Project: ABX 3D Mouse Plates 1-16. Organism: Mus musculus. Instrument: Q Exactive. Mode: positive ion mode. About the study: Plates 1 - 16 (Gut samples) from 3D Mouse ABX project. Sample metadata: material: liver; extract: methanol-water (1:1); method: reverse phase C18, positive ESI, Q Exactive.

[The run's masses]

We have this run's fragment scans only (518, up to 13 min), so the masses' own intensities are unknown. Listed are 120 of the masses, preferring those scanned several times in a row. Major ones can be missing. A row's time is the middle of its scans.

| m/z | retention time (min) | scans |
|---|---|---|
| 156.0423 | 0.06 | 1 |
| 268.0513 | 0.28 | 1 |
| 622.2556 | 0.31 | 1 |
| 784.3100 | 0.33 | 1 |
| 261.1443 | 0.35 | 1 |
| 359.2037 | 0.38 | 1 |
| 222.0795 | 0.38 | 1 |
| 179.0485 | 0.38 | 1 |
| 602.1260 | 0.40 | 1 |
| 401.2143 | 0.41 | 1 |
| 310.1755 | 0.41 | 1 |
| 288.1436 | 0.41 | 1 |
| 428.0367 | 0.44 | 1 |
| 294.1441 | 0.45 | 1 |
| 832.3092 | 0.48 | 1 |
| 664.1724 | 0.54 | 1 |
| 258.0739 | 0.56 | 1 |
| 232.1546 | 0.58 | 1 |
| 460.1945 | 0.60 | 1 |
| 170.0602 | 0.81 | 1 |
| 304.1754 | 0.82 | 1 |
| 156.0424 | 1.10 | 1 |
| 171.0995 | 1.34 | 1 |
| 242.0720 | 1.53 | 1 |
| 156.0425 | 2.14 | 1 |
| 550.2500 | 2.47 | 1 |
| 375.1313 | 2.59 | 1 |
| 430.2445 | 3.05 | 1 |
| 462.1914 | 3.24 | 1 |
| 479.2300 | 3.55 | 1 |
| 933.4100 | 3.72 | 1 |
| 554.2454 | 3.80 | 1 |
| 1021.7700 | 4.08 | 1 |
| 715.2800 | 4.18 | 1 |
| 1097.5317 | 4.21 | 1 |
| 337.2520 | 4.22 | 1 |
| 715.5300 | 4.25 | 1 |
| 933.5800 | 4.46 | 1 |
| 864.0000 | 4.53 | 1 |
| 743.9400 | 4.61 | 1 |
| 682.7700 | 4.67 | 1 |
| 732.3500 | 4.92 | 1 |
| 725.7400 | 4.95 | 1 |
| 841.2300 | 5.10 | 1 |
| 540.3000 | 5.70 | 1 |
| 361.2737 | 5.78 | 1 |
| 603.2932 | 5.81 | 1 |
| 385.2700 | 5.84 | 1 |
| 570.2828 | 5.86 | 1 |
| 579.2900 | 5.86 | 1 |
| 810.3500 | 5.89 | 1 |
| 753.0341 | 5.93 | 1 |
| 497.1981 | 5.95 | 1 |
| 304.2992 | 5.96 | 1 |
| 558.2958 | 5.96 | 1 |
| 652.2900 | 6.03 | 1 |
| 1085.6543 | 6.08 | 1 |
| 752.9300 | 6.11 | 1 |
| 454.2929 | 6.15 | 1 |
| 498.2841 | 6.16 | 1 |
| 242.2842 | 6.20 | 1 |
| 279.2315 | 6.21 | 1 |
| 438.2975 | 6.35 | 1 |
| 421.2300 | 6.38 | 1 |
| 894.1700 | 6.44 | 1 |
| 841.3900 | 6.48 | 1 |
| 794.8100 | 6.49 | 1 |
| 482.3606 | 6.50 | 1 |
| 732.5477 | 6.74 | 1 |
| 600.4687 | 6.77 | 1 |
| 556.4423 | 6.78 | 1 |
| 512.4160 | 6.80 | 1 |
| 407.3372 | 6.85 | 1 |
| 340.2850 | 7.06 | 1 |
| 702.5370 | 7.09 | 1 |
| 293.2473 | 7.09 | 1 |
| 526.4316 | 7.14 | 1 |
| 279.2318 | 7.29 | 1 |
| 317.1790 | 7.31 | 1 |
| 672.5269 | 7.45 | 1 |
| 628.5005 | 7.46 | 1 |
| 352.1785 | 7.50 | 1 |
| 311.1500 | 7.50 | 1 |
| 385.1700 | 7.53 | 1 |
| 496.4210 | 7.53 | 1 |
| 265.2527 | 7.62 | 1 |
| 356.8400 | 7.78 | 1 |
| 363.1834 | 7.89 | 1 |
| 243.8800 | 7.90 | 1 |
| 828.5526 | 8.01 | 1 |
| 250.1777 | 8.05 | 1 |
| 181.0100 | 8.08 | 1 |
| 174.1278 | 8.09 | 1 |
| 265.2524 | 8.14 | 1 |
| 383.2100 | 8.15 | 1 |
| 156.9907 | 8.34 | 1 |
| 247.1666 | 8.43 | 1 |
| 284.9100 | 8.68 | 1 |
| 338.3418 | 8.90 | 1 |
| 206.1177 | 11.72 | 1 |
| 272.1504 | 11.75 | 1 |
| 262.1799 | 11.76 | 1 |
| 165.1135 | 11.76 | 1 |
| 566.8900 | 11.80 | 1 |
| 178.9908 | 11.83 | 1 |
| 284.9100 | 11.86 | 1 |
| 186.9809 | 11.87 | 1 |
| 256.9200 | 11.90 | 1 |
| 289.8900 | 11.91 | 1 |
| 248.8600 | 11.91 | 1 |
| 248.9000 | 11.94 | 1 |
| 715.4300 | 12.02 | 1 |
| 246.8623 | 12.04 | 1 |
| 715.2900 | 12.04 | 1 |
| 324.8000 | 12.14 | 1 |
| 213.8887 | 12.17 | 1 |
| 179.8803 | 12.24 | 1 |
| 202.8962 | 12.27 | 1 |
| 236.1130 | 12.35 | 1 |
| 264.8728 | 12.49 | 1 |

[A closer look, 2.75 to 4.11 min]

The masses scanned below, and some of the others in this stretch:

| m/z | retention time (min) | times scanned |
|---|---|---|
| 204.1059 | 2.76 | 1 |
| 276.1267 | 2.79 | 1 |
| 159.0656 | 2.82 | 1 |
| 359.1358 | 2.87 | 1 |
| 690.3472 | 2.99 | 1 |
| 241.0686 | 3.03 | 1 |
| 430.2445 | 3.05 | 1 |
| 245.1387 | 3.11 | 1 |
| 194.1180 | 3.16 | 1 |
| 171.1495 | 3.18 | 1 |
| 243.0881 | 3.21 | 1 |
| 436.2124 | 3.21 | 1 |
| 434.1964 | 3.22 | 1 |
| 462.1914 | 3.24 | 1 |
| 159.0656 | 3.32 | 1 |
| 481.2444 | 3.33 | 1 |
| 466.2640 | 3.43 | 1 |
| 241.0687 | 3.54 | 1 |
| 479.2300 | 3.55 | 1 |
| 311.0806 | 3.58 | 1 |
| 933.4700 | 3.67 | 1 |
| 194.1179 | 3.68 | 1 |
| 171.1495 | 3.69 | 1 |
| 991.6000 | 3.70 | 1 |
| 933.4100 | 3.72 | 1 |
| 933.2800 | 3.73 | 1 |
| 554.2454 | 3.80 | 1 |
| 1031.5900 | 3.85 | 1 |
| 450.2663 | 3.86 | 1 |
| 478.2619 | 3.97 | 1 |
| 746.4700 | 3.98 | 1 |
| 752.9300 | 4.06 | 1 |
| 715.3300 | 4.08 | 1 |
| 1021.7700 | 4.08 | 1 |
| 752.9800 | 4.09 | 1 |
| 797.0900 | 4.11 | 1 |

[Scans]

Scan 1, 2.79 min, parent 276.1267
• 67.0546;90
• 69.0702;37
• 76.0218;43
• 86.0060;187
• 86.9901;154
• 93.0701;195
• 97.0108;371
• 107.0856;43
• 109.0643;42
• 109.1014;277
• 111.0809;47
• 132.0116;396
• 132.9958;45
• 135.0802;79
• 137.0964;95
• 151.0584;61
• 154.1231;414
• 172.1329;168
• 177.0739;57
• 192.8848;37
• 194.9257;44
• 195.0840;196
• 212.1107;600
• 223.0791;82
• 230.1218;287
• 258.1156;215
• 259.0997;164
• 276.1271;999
[M+H]+ of C12H21NO4S; best candidate, uncertain: 2-(7-carboxyheptyl)-1,3-thiazolidine-4-carboxylic acid, O=C(O)CCCCCCCC1NC(C(=O)O)CS1. Confidence 0.67. Class: Carboxylic acids and derivatives.
Peak formulas, by exact mass:
  276.1271 C12H22NO4S+ precursor
  259.0997 C12H19O4S+ loss of NH3
  258.1156 C12H20NO3S+ loss of H2O
  230.1218 C11H20NO2S+ loss of CH2O2
  223.0791 C12H15O2S+ loss of 2 H2O + NH3
  212.1107 C11H18NOS+ loss of CH2O2 + H2O
  195.0840 C11H15OS+
  177.0739 C11H13S+
  172.1329 C9H18NO2+ loss of C3H4O2S
  154.1231 C9H16NO+ loss of C3H6O3S
  151.0584 C9H11S+
  137.0964 C9H13O+ loss of C3H9NO3S
  135.0802 C9H11O+
  132.9958 C4H5O3S+ loss of C8H17NO
  132.0116 C4H6NO2S+ loss of C8H16O2
  111.0809 C7H11O+ loss of C5H11NO3S
  109.1014 C8H13+ loss of C4H9NO4S
  109.0643 C7H9O+ loss of C5H13NO3S
  107.0856 C8H11+ loss of C4H11NO4S
  97.0108 C5H5S+ loss of C7H17NO4
  93.0701 C7H9+ loss of C5H13NO4S
  86.9901 C3H3OS+ loss of C9H19NO3
  86.0060 C3H4NS+ loss of C9H18O4
  76.0218 C2H6NS+
  69.0702 C5H9+
  67.0546 C5H7+
Ranked candidates for C12H21NO4S [M+H]+:
  2-(7-carboxyheptyl)-1,3-thiazolidine-4-carboxylic acid, O=C(O)CCCCCCCC1NC(C(=O)O)CS1 0.67
  none of these 0.33

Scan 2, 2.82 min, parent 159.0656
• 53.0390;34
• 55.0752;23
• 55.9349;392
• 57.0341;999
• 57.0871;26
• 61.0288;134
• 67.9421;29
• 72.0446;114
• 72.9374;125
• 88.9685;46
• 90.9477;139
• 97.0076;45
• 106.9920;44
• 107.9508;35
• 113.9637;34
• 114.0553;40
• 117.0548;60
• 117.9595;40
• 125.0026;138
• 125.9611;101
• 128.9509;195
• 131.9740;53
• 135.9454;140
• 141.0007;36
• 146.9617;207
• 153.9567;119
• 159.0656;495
Ion formula probably C7H11O4+.

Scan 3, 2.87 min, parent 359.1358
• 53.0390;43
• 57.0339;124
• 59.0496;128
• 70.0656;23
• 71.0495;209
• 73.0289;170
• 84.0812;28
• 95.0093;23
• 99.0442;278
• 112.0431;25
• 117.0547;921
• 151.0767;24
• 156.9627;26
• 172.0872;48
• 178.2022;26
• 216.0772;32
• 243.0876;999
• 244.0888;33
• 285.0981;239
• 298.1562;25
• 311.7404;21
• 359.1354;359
Tentatively CC(=O)C(O)C(O)Cn1c2nc(=O)[nH]c(=O)c-2nc2cc(C)c(C)cc21 or a related isomer (C17H18N4O5, [M+H]+). Confidence 0.50.
Peak formulas, by exact mass:
  359.1354 C17H19N4O5+ precursor
  285.0981 C14H13N4O3+ loss of C3H6O2
  243.0876 C12H11N4O2+ loss of C5H8O3
  172.0872 C10H10N3+ loss of C7H9NO5
  117.0547 C5H9O3+
  99.0442 C5H7O2+
  73.0289 C3H5O2+
  71.0495 C4H7O+
  59.0496 C3H7O+
  57.0339 C3H5O+
  53.0390 C4H5+
Ranked candidates:
  CC(=O)C(O)C(O)Cn1c2nc(=O)[nH]c(=O)c-2nc2cc(C)c(C)cc21 as [M+H]+ 0.17
  Cc1cc2nc3c(=O)[nH]c(=O)nc-3n(CC3OCC(O)C3O)c2cc1C as [M+H]+ 0.15
  Riboflavin, Cc1cc2nc3c(=O)[nH]c(=O)nc-3n(CC(O)C(O)C(O)CO)c2cc1C as [M+H-H2O]+ 0.05
  Cc1cc2nc3c(=O)[nH]c(=O)nc-3n(CC(O)C3COCO3)c2cc1C as [M+H]+ 0.04
  none of these 0.59

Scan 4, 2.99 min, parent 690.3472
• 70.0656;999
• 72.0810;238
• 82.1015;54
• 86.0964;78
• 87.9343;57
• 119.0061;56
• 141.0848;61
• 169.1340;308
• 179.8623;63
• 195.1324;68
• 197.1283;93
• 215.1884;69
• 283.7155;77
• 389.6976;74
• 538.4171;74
Ion C32H48N7O10+, likely [M+H]+ of C32H47N7O10; structure open. This scan alone may not settle the call. Confidence 0.87.
Peak formulas, by exact mass:
  197.1283 C10H17N2O2+
  169.1340 C9H17N2O+
  86.0964 C5H12N+
  72.0810 C4H10N+
  70.0656 C4H8N+
Ranked candidates for C32H47N7O10 [M+H]+:
  CC(C)C(N)C(=O)NC(CC(=O)O)C(=O)N1CCCC1C(=O)NC(C(=O)NC(CC(N)=O)C(=O)NC(Cc1ccccc1)C(=O)O)C(C)C (in silico) 0.12
  none of these 0.88

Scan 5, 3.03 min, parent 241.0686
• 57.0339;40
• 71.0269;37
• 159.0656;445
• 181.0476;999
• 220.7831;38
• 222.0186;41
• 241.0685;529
Likely triacetin, CC(=O)OCC(COC(C)=O)OC(C)=O (C9H14O6, [M+Na]+). Confidence 0.78. Class: Glycerolipids.
Peak formulas, by exact mass:
  241.0685 C9H14NaO6+ precursor
  181.0476 C7H10NaO4+ loss of C2H4O2
  159.0656 C7H11O4+ loss of C2H3NaO2
  57.0339 C3H5O+ loss of C6H9NaO5
Ranked candidates for C9H14O6 [M+Na]+:
  triacetin, CC(=O)OCC(COC(C)=O)OC(C)=O 0.78
  none of these 0.22

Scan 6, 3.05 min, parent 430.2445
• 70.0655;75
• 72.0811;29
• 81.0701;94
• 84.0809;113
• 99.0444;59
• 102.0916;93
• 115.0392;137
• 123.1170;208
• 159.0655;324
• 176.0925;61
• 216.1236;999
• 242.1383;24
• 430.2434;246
Likely COC(=O)CCC(=O)OCCN1C(C)(C)CC(OC(=O)CCC(=O)OC)CC1(C)C (C21H35NO8, [M+H]+). Confidence 0.77. Class: Carboxylic acids and derivatives.
Peak formulas, by exact mass:
  430.2434 C21H36NO8+ precursor
  216.1236 C10H18NO4+
  176.0925 C7H14NO4+
  159.0655 C7H11O4+ (*CCOC(=O)CCC(=O)OC)
  123.1170 C9H15+
  115.0392 C5H7O3+ (*C(=O)CCC(=O)OC)
  102.0916 C5H12NO+
  99.0444 C5H7O2+
  84.0809 C5H10N+ tetrahydropyridinium (piperidine type)
  81.0701 C6H9+
  70.0655 C4H8N+
Ranked candidates for C21H35NO8 [M+H]+:
  COC(=O)CCC(=O)OCCN1C(C)(C)CC(OC(=O)CCC(=O)OC)CC1(C)C 0.77
  none of these 0.23

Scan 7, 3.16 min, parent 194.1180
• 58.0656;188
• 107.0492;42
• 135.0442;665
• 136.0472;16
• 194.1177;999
[M]+ of C11H16NO2; best candidate, uncertain: (4-carboxyphenyl)methyl-trimethylazanium, C[N+](C)(C)Cc1ccc(C(=O)O)cc1. Confidence 0.58.
Peak formulas, by exact mass:
  194.1177 C11H16NO2+ precursor
  135.0442 C8H7O2+ loss of C3H9N
  107.0492 C7H7O+ loss of C4H9NO
  58.0656 C3H8N+ loss of C8H8O2
Ranked candidates for C11H16NO2 [M]+:
  (4-carboxyphenyl)methyl-trimethylazanium, C[N+](C)(C)Cc1ccc(C(=O)O)cc1 0.58
  (3-carboxyphenyl)methyl-trimethylazanium, C[N+](C)(C)Cc1cccc(C(=O)O)c1 0.06
  none of these 0.36

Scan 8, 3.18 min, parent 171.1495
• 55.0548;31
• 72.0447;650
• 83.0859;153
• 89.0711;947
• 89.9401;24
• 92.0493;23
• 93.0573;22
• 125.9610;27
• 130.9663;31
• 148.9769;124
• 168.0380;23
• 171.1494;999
Ion C9H19N2O+, likely [M+H]+ of C9H18N2O; structure open. Confidence 0.90.
Peak formulas, by exact mass:
  171.1494 C9H19N2O+ precursor
  89.0711 C3H9N2O+ loss of C6H10
  83.0859 C6H11+ loss of C3H8N2O
  72.0447 C3H6NO+ loss of C6H13N
Ranked candidates for C9H18N2O [M+H]+:
  3-Cyclohexyl-1,1-dimethylurea, CN(C)C(=O)NC1CCCCC1 0.28
  none of these 0.72

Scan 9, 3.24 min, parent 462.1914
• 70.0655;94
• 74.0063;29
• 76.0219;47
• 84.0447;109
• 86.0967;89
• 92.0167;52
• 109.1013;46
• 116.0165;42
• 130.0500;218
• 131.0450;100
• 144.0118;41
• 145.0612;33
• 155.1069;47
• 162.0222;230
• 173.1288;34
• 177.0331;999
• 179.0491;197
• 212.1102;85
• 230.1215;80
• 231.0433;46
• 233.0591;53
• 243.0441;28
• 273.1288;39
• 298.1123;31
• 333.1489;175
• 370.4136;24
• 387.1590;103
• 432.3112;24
Ion C19H32N3O8S+, likely [M+H]+ of C19H31N3O8S; structure open. Confidence 0.87. Class: Carboxylic acids and derivatives.
Peak formulas, by exact mass:
  387.1590 C17H27N2O6S+ loss of C2H5NO2
  333.1489 C14H25N2O5S+ loss of C5H7NO3
  230.1215 C11H20NO2S+
  212.1102 C11H18NOS+
  162.0222 C5H8NO3S+
  155.1069 C9H15O2+
  144.0118 C5H6NO2S+
  131.0450 C4H7N2O3+
  130.0500 C5H8NO3+
  116.0165 C4H6NOS+
  109.1013 C8H13+
  92.0167 C2H6NOS+
  86.0967 C5H12N+
  84.0447 C4H6NO+
  76.0219 C2H6NS+
  70.0655 C4H8N+

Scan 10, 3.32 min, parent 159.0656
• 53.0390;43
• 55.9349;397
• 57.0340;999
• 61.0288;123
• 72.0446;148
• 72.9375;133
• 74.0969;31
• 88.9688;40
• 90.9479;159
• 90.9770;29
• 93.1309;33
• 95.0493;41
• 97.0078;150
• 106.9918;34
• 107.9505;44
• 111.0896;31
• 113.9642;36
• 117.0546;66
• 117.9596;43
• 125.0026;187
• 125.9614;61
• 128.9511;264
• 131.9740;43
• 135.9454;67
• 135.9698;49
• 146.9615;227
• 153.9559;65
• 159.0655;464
Ion formula probably C7H11O4+.

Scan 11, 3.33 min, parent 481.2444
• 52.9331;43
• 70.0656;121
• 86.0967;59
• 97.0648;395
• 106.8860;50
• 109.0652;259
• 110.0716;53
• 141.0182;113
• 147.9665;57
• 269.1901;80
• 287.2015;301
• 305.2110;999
Formula candidates: C26H33N4O5+ 0.34. By mass alone: 141.0182 C6H5O4+, 110.0716 C5H8N3+, 109.0652 C7H9O+, 97.0648 C6H9O+, 86.0967 C5H12N+, 70.0656 C4H8N+.

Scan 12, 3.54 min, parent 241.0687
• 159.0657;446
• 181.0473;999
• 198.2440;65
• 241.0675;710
[M+Na]+ of C9H14O6; best candidate, uncertain: triacetin, CC(=O)OCC(COC(C)=O)OC(C)=O. Confidence 0.57.
Peak formulas, by exact mass:
  241.0675 C9H14NaO6+ precursor
  181.0473 C7H10NaO4+ loss of C2H4O2
  159.0657 C7H11O4+ loss of C2H3NaO2
Ranked candidates for C9H14O6 [M+Na]+:
  triacetin, CC(=O)OCC(COC(C)=O)OC(C)=O 0.57
  dimethyl 3-acetyloxypentanedioate, COC(=O)CC(CC(=O)OC)OC(C)=O 0.04
  none of these 0.39

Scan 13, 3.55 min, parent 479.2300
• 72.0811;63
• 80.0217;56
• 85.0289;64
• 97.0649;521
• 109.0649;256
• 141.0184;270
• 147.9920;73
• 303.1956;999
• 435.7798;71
By mass alone: 141.0184 C6H5O4+, 109.0649 C7H9O+, 97.0649 C6H9O+, 85.0289 C4H5O2+, 72.0811 C4H10N+.

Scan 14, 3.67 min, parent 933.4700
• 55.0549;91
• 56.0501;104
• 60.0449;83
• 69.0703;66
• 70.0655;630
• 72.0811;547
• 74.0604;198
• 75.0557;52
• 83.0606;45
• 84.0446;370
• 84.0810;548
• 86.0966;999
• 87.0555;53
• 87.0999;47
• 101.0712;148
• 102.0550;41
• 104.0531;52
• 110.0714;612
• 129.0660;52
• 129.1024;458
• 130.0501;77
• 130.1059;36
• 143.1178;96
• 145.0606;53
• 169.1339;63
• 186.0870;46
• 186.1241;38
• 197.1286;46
By mass alone: 169.1339 C9H17N2O+, 145.0606 C5H9N2O3+, 143.1178 C7H15N2O+, 130.0501 C5H8NO3+, 129.1024 C6H13N2O+, 129.0660 C5H9N2O2+, 110.0714 C5H8N3+, 101.0712 C4H9N2O+, 87.0555 C3H7N2O+, 86.0966 C5H12N+, 84.0810 C5H10N+, 84.0446 C4H6NO+, 75.0557 C2H7N2O+, 74.0604 C3H8NO+, 72.0811 C4H10N+, 70.0655 C4H8N+, 69.0703 C5H9+, 60.0449 C2H6NO+.

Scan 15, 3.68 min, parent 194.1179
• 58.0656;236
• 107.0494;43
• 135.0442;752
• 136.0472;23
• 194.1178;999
[M]+ of C11H16NO2; best candidate, uncertain: (4-carboxyphenyl)methyl-trimethylazanium, C[N+](C)(C)Cc1ccc(C(=O)O)cc1. Confidence 0.58.
Peak formulas, by exact mass:
  194.1178 C11H16NO2+ precursor
  135.0442 C8H7O2+ loss of C3H9N
  107.0494 C7H7O+ loss of C4H9NO
  58.0656 C3H8N+ loss of C8H8O2
Ranked candidates for C11H16NO2 [M]+:
  (4-carboxyphenyl)methyl-trimethylazanium, C[N+](C)(C)Cc1ccc(C(=O)O)cc1 0.58
  (3-carboxyphenyl)methyl-trimethylazanium, C[N+](C)(C)Cc1cccc(C(=O)O)c1 0.06
  none of these 0.36

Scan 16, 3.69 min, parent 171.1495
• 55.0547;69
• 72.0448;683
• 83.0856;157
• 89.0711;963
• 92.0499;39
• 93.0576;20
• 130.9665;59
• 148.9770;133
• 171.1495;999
Ion C9H19N2O+, likely [M+H]+ of C9H18N2O; structure open. Confidence 0.90.
Peak formulas, by exact mass:
  171.1495 C9H19N2O+ precursor
  92.0499 C6H6N+
  89.0711 C3H9N2O+ loss of C6H10
  83.0856 C6H11+ loss of C3H8N2O
  72.0448 C3H6NO+ loss of C6H13N
  55.0547 C4H7+ loss of C5H12N2O
Ranked candidates for C9H18N2O [M+H]+:
  3-Cyclohexyl-1,1-dimethylurea, CN(C)C(=O)NC1CCCCC1 0.28
  none of these 0.72

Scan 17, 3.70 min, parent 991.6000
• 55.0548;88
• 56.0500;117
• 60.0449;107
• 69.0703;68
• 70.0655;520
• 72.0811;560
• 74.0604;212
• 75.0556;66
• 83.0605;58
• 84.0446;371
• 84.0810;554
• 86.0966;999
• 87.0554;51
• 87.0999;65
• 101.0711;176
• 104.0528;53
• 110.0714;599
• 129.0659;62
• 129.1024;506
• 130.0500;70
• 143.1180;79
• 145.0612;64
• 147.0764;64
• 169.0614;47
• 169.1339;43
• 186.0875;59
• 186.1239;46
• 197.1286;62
Tentatively the lipid PC 15:0 (C23H46NO8P, [2M+H]+). This ion alone may not settle the call. Confidence 0.66.
Peak formulas, by exact mass:
  197.1286 C10H17N2O2+
  169.1339 C9H17N2O+
  169.0614 C7H9N2O3+
  147.0764 C5H11N2O3+
  145.0612 C5H9N2O3+
  143.1180 C7H15N2O+
  130.0500 C5H8NO3+
  129.1024 C6H13N2O+
  129.0659 C5H9N2O2+
  101.0711 C4H9N2O+
  87.0554 C3H7N2O+
  86.0966 C5H12N+
  84.0810 C5H10N+
  84.0446 C4H6NO+
  83.0605 C4H7N2+
  75.0556 C2H7N2O+
  74.0604 C3H8NO+
  72.0811 C4H10N+
  70.0655 C4H8N+
  69.0703 C5H9+
  60.0449 C2H6NO+
  56.0500 C3H6N+
  55.0548 C4H7+

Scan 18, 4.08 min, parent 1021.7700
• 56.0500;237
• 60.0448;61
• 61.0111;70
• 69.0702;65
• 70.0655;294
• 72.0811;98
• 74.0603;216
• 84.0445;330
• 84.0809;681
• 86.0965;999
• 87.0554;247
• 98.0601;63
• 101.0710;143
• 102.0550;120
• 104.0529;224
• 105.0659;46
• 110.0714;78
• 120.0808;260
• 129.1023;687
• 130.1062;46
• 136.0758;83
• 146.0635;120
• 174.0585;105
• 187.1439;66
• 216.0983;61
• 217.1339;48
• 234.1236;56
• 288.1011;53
By mass alone: 136.0758 C8H10NO+, 129.1023 C6H13N2O+, 120.0808 C8H10N+, 110.0714 C5H8N3+, 102.0550 C4H8NO2+, 101.0710 C4H9N2O+, 98.0601 C5H8NO+, 87.0554 C3H7N2O+, 86.0965 C5H12N+, 84.0809 C5H10N+, 84.0445 C4H6NO+, 74.0603 C3H8NO+, 72.0811 C4H10N+, 70.0655 C4H8N+, 69.0702 C5H9+, 60.0448 C2H6NO+, 56.0500 C3H6N+.

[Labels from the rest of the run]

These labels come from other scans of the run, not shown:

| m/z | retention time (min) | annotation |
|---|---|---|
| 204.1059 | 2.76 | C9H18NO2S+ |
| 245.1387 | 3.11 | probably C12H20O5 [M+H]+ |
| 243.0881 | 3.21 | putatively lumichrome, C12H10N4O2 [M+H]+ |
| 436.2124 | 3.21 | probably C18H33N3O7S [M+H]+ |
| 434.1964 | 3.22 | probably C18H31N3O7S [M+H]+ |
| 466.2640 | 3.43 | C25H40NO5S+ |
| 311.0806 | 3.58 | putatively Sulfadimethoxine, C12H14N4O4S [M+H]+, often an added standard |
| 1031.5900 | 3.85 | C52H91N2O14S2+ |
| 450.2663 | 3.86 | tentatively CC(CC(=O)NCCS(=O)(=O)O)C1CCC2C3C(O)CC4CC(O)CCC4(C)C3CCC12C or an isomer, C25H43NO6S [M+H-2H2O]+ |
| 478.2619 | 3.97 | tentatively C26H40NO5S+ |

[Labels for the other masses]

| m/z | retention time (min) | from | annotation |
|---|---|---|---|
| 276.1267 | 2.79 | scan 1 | tentatively 2-(7-carboxyheptyl)-1,3-thiazolidine-4-carboxylic acid, C12H21NO4S [M+H]+ |
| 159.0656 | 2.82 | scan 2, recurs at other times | tentatively C7H11O4+ (perhaps background, or a peak's tail) |
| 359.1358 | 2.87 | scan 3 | tentatively CC(=O)C(O)C(O)Cn1c2nc(=O)[nH]c(=O)c-2nc2cc(C)c(C)cc21 or an isomer, C17H18N4O5 [M+H]+ |
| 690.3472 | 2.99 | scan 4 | probably C32H47N7O10 [M+H]+ |
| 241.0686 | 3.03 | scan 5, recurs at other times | likely triacetin, C9H14O6 [M+Na]+ (perhaps background, or a peak's tail) |
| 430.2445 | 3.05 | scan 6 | likely COC(=O)CCC(=O)OCCN1C(C)(C)CC(OC(=O)CCC(=O)OC)CC1(C)C, C21H35NO8 [M+H]+, usually a lab contaminant |
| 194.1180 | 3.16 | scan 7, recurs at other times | tentatively (4-carboxyphenyl)methyl-trimethylazanium, C11H16NO2 [M]+, usually a lab contaminant (perhaps background, or a peak's tail) |
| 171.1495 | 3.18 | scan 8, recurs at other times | probably C9H18N2O [M+H]+ (perhaps background, or a peak's tail) |
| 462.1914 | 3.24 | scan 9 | probably C19H31N3O8S [M+H]+ |
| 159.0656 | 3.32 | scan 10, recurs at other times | tentatively C7H11O4+ (perhaps background, or a peak's tail) |
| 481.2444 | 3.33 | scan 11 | unknown |
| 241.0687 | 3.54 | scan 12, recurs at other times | tentatively triacetin, C9H14O6 [M+Na]+ (perhaps background, or a peak's tail) |
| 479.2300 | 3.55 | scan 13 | unknown |
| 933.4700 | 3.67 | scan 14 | unknown |
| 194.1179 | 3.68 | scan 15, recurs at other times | tentatively (4-carboxyphenyl)methyl-trimethylazanium, C11H16NO2 [M]+, usually a lab contaminant (perhaps background, or a peak's tail) |
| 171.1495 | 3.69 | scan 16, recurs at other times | probably C9H18N2O [M+H]+ (perhaps background, or a peak's tail) |
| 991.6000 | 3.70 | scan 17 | tentatively PC 15:0, C23H46NO8P [2M+H]+ |
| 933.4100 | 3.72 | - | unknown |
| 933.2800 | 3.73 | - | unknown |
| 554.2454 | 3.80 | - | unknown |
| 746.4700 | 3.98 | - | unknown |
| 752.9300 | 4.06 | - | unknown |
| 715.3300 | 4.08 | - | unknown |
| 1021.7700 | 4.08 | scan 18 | unknown |
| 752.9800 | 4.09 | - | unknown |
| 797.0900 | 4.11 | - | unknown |